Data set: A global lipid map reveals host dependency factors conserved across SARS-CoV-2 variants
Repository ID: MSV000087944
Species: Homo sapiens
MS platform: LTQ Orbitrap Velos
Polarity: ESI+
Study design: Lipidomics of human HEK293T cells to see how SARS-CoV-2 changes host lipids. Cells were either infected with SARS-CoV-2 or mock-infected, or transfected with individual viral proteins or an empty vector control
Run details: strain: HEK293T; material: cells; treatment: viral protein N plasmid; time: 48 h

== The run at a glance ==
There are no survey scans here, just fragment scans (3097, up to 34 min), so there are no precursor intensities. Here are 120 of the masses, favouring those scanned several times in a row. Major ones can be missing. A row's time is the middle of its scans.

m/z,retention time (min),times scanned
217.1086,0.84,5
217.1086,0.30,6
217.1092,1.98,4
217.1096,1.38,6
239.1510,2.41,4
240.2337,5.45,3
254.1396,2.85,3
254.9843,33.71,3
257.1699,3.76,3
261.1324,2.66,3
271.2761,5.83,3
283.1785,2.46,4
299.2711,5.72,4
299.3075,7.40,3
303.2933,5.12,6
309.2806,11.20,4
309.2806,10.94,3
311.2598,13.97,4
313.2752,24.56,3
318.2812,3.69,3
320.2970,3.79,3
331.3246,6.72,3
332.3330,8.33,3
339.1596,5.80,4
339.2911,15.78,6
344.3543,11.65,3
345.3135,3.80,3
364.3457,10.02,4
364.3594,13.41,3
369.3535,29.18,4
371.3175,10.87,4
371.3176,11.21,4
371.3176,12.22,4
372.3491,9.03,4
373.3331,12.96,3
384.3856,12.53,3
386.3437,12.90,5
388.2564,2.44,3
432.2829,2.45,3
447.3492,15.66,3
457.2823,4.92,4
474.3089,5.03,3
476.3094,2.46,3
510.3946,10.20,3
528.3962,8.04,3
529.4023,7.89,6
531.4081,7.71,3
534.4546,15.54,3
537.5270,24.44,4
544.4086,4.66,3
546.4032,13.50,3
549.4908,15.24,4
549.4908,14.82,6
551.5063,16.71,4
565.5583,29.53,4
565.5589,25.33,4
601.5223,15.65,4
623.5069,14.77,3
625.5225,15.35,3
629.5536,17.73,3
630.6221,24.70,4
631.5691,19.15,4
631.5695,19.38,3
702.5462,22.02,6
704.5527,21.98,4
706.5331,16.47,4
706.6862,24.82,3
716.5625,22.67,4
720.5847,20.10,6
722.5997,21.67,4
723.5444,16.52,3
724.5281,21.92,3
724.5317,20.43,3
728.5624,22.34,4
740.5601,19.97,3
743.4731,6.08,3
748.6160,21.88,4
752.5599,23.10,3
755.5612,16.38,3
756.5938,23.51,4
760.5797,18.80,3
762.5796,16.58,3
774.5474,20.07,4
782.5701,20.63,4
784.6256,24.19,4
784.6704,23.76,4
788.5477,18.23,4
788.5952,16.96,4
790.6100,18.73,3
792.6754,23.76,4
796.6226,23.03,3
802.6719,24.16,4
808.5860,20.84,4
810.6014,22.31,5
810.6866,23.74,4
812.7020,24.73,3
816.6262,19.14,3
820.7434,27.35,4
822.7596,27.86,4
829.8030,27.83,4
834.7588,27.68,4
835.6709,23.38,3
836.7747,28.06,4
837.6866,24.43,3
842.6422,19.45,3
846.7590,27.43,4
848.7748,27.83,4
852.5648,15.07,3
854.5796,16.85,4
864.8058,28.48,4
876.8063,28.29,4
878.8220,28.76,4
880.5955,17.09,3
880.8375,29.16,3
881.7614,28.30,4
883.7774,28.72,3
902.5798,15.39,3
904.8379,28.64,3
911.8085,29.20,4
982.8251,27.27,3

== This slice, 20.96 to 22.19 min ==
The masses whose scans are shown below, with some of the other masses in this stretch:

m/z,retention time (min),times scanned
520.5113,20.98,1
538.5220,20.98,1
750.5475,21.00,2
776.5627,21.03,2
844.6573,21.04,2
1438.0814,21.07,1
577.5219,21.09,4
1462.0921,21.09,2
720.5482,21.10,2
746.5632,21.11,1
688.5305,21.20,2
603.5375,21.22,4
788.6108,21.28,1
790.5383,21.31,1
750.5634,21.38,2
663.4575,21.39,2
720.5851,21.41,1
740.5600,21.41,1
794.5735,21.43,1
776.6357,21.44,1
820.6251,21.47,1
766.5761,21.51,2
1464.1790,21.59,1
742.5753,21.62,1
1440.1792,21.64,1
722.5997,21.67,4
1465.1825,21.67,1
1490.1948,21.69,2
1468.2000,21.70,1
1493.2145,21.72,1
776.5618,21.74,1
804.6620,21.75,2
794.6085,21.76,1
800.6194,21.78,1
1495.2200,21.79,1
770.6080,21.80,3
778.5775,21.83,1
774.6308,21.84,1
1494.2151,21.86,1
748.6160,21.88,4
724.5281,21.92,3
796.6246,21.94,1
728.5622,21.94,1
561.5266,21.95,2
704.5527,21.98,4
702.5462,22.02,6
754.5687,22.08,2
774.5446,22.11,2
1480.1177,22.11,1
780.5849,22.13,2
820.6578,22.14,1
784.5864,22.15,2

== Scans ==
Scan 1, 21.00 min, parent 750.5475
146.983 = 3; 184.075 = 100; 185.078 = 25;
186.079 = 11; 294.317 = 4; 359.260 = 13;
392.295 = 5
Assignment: Best ion formula, uncertain: C43H77NO7P+. Likely class: Glycerophospholipids.
Peaks: m/z 184.075 C5H15NO4P+ | m/z 294.317 C20H40N+ | m/z 359.260 C23H35O3+ | m/z 392.295 C20H43NO4P+

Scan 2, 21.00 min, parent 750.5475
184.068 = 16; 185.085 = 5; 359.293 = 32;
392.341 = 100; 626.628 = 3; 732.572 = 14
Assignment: Best ion formula, uncertain: C43H77NO7P+. A better scan would help confirm this.

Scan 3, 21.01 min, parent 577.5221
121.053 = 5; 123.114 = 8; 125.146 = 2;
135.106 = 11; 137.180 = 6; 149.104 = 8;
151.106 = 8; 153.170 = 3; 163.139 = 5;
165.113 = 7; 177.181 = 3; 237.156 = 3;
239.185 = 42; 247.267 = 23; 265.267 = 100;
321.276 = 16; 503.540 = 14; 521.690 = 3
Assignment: The ion is C37H69O4+. A better scan would help confirm this. Much of the strong signal is not assigned to this ion.

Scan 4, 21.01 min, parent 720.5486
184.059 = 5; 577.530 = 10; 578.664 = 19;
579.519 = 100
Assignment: Best ion formula, uncertain: C39H77NO8P+. What was isolated is the M+2 isotope of that ion.

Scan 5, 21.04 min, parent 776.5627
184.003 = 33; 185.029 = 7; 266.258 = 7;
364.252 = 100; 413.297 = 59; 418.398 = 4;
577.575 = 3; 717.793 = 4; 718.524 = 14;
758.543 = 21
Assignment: Best ion formula, uncertain: C45H79NO7P+. A better scan would help confirm this.

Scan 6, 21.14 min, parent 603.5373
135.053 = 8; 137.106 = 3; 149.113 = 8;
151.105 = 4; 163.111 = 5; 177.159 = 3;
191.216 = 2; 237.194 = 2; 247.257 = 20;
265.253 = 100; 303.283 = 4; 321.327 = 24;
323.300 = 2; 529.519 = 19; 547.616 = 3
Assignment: Best ion formula, uncertain: C39H71O4+.
Peaks: m/z 265.253 C18H33O+

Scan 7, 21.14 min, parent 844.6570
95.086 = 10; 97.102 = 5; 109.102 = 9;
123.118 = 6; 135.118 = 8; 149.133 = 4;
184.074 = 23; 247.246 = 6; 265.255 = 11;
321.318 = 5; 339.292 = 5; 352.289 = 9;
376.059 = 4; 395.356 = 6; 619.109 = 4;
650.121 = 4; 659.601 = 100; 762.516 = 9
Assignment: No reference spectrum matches. Formula: undetermined. Low-mass fragments fit 135.118 C10H15+, 123.118 C9H15+, 109.102 C8H13+, 97.102 C7H13+, 95.086 C7H11+.

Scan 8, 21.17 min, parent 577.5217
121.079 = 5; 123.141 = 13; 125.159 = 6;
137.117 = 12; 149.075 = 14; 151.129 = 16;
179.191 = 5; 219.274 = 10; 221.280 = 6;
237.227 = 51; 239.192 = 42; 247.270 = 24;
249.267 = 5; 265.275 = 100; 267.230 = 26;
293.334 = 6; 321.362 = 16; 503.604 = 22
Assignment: Best ion formula, uncertain: C37H69O4+. A better scan would help confirm this. Much of the strong signal is not assigned to this ion.

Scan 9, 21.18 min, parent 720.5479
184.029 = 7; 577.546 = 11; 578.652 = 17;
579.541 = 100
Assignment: Best ion formula, uncertain: C39H77NO8P+. What was isolated is the M+2 isotope of that ion.

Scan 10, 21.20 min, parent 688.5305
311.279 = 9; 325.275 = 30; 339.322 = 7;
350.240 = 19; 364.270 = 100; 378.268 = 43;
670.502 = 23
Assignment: Best ion formula, uncertain: C38H75NO7P+. A better scan would help confirm this.

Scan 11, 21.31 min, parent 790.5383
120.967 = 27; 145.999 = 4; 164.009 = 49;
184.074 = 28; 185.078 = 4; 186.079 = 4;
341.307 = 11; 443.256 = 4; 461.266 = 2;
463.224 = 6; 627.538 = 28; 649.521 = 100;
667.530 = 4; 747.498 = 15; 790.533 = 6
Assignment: Best ion formula, uncertain: C43H78NNaO8P+. Likely class: Glycerophospholipids. A better scan would help confirm this.
Peaks: m/z 164.009 C2H8NNaO4P+ | m/z 341.307 C21H41O3+ | m/z 463.224 C23H37NaO6P+ | m/z 627.538 C41H71O4+ | m/z 747.498 C41H73NaO8P+ | m/z 790.533 C43H78NNaO8P+ precursor

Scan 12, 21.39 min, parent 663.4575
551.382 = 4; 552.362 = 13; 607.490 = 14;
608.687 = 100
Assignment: The ion is C42H64O4P+. A better scan would help confirm this. Much of the strong signal is not assigned to this ion.

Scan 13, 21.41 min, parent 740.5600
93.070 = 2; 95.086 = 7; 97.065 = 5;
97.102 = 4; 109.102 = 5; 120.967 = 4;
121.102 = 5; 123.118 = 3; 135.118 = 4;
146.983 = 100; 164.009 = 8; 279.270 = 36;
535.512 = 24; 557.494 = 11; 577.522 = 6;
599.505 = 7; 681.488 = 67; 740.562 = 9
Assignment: Ion C40H80NNaO7P+, likely [M+Na]+ of C40H80NO7P; structure open. Likely class: Glycerophospholipids.
Peaks: m/z 95.086 C7H11+ | m/z 97.065 C6H9O+ | m/z 109.102 C8H13+ | m/z 121.102 C9H13+ | m/z 135.118 C10H15+ | m/z 146.983 C2H5NaO4P+ | m/z 164.009 C2H8NNaO4P+ | m/z 279.270 C19H35O+ | m/z 535.512 C35H67O3+ | m/z 557.494 C35H66NaO3+ | m/z 577.522 C37H69O4+ | m/z 681.488 C37H71NaO7P+ | m/z 740.562 C40H80NNaO7P+ precursor

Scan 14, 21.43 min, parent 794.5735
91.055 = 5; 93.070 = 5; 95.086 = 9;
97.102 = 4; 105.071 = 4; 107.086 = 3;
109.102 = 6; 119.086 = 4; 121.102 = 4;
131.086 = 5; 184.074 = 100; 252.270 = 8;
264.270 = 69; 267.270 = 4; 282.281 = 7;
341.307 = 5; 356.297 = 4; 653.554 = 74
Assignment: Best ion formula, uncertain: C45H81NO8P+.
Peaks: m/z 91.055 C7H7+ | m/z 93.070 C7H9+ | m/z 95.086 C7H11+ | m/z 109.102 C8H13+ | m/z 119.086 C9H11+ | m/z 131.086 C10H11+ | m/z 184.074 C5H15NO4P+ | m/z 252.270 C17H34N+ | m/z 264.270 C18H34N+ | m/z 267.270 C18H35O+ | m/z 282.281 C18H36NO+ | m/z 341.307 C21H41O3+ | m/z 356.297 C24H38NO+ | m/z 653.554 C43H73O4+

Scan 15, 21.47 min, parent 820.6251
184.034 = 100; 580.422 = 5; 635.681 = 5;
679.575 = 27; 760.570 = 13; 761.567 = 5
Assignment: Best ion formula, uncertain: C48H87NO7P+. A better scan would help confirm this. Much of the strong signal is not assigned to this ion.

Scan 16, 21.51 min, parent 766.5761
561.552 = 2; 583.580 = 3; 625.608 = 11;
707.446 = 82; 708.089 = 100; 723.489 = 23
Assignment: Best ion formula, uncertain: C44H81NO7P+. A better scan would help confirm this. Much of the strong signal is not assigned to this ion.

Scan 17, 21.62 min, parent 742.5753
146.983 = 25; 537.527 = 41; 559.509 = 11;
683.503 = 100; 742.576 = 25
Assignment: Ion C40H82NNaO7P+, likely [M+Na]+ of C40H82NO7P; structure open.
Peaks: m/z 146.983 C2H5NaO4P+ | m/z 537.527 C35H69O3+ | m/z 559.509 C35H68NaO3+ | m/z 683.503 C37H73NaO7P+ | m/z 742.576 C40H82NNaO7P+ precursor

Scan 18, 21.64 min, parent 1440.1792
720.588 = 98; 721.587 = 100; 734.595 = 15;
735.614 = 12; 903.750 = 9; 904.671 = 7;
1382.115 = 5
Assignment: Comes out with scan 17, and together they fit one molecule, C40H82NO7P, as [M+Na]+ there and [2M+H]+ here. So this ion is probably C80H165N2O14P2+.

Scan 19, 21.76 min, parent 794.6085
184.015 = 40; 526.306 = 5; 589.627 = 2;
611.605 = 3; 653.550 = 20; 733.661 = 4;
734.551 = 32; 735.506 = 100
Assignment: Best ion formula, uncertain: C46H85NO7P+. A better scan would help confirm this. Much of the strong signal is not assigned to this ion.

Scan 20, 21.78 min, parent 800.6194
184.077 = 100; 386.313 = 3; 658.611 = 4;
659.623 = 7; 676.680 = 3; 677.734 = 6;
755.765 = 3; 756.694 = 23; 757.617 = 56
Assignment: Ion C45H87NO8P+, likely [M+H]+ of C45H86NO8P; structure open. Likely class: Glycerophospholipids.
Peaks: m/z 184.077 C12H10NO+ | m/z 757.617 C44H86O7P+

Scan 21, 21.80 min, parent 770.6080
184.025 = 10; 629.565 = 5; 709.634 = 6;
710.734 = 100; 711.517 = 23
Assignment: Best ion formula, uncertain: C44H85NO7P+. A better scan would help confirm this. Much of the strong signal is not assigned to this ion.

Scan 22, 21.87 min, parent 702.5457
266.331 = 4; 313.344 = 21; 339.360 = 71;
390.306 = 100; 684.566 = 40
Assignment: The ion is C39H77NO7P+. A better scan would help confirm this. Much of the strong signal is not assigned to this ion.

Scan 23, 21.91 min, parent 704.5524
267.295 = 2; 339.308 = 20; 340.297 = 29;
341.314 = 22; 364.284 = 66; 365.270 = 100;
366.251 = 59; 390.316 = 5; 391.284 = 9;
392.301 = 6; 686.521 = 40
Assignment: Best ion formula, uncertain: C39H77NO7P+. What was isolated is the M+2 isotope of that ion.

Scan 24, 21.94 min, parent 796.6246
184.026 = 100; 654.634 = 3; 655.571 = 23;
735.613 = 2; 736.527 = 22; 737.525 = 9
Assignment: Best ion formula, uncertain: C46H87NO7P+. A better scan would help confirm this.

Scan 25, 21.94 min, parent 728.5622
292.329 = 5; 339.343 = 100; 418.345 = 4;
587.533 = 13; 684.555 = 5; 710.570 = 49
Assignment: Best ion formula, uncertain: C41H79NO7P+. A better scan would help confirm this. Much of the strong signal is not assigned to this ion.

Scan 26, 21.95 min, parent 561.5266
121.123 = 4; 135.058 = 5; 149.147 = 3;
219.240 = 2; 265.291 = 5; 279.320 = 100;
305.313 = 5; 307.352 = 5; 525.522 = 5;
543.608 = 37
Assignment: Best ion formula, uncertain: C37H69O3+. A better scan would help confirm this. Much of the strong signal is not assigned to this ion.

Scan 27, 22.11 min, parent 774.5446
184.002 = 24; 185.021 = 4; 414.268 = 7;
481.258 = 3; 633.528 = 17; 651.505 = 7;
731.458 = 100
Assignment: Best ion formula, uncertain: C43H78NNaO7P+. A better scan would help confirm this. Much of the strong signal is not assigned to this ion.

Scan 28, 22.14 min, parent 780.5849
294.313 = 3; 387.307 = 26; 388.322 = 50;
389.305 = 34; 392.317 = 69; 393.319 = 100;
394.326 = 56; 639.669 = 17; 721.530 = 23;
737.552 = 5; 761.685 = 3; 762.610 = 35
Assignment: Best ion formula, uncertain: C45H81NO7P+. What was isolated is the M+2 isotope of that ion.

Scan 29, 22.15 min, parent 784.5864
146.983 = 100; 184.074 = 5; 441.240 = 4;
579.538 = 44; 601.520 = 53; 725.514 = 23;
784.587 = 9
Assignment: Best ion formula, uncertain: C42H84NNaO8P+. Likely class: Glycerophospholipids.
Peaks: m/z 146.983 C2H5NaO4P+ | m/z 441.240 C21H39NaO6P+ | m/z 579.538 C37H71O4+ | m/z 601.520 C37H70NaO4+ | m/z 725.514 C39H75NaO8P+ | m/z 784.587 C42H84NNaO8P+ precursor

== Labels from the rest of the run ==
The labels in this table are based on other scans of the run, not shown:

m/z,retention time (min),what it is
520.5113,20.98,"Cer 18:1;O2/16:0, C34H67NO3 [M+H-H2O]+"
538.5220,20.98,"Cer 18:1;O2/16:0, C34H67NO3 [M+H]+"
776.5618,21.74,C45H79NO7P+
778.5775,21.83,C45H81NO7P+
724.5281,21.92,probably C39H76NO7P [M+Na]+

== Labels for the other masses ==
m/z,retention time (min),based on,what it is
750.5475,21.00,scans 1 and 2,tentatively C43H77NO7P+
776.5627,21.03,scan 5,tentatively C45H79NO7P+
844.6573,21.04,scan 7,no label
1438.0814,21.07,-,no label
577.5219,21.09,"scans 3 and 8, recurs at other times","probably C37H69O4+ (the spectrum may be mixed) (perhaps background, or a peak's tail)"
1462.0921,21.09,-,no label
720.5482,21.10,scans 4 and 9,perhaps an isotope peak of C39H77NO8P+
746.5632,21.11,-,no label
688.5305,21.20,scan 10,tentatively C38H75NO7P+
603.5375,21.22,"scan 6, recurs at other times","tentatively C39H71O4+ (perhaps background, or a peak's tail)"
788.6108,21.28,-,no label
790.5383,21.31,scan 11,tentatively C43H78NNaO8P+
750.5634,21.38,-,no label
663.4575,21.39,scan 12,probably C42H64O4P+ (the spectrum may be mixed)
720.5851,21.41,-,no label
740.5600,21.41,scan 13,probably C40H80NO7P [M+Na]+
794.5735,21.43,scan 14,tentatively C45H81NO8P+
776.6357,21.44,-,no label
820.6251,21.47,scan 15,tentatively C48H87NO7P+ (the spectrum may be mixed)
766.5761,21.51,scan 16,tentatively C44H81NO7P+ (the spectrum may be mixed)
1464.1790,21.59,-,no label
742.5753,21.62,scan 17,probably C40H82NO7P [M+Na]+
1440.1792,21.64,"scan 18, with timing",probably [2M+H]+ of the molecule that gives 742.5753 (C40H82NO7P)
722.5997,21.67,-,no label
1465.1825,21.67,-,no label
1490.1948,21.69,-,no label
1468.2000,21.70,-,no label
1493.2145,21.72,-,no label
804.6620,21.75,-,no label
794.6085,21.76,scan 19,tentatively C46H85NO7P+ (the spectrum may be mixed)
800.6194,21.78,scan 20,probably C45H86NO8P [M+H]+
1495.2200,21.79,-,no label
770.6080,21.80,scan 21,tentatively C44H85NO7P+ (the spectrum may be mixed)
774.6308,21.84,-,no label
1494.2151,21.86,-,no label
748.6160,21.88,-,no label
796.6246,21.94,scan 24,tentatively C46H87NO7P+
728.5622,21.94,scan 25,tentatively C41H79NO7P+ (the spectrum may be mixed)
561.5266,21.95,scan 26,tentatively C37H69O3+ (the spectrum may be mixed)
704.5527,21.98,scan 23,perhaps an isotope peak of C39H77NO7P+
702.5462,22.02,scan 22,probably C39H77NO7P+ (the spectrum may be mixed)
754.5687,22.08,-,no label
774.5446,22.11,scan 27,tentatively C43H78NNaO7P+ (the spectrum may be mixed)
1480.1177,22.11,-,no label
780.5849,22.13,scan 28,perhaps an isotope peak of C45H81NO7P+
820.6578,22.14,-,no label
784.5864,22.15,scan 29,tentatively C42H84NNaO8P+

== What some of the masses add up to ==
- At 21.62 min, 2 masses probably come from one molecule, C40H82NO7P: 742.5753 [M+Na]+ and 1440.1792 [2M+H]+.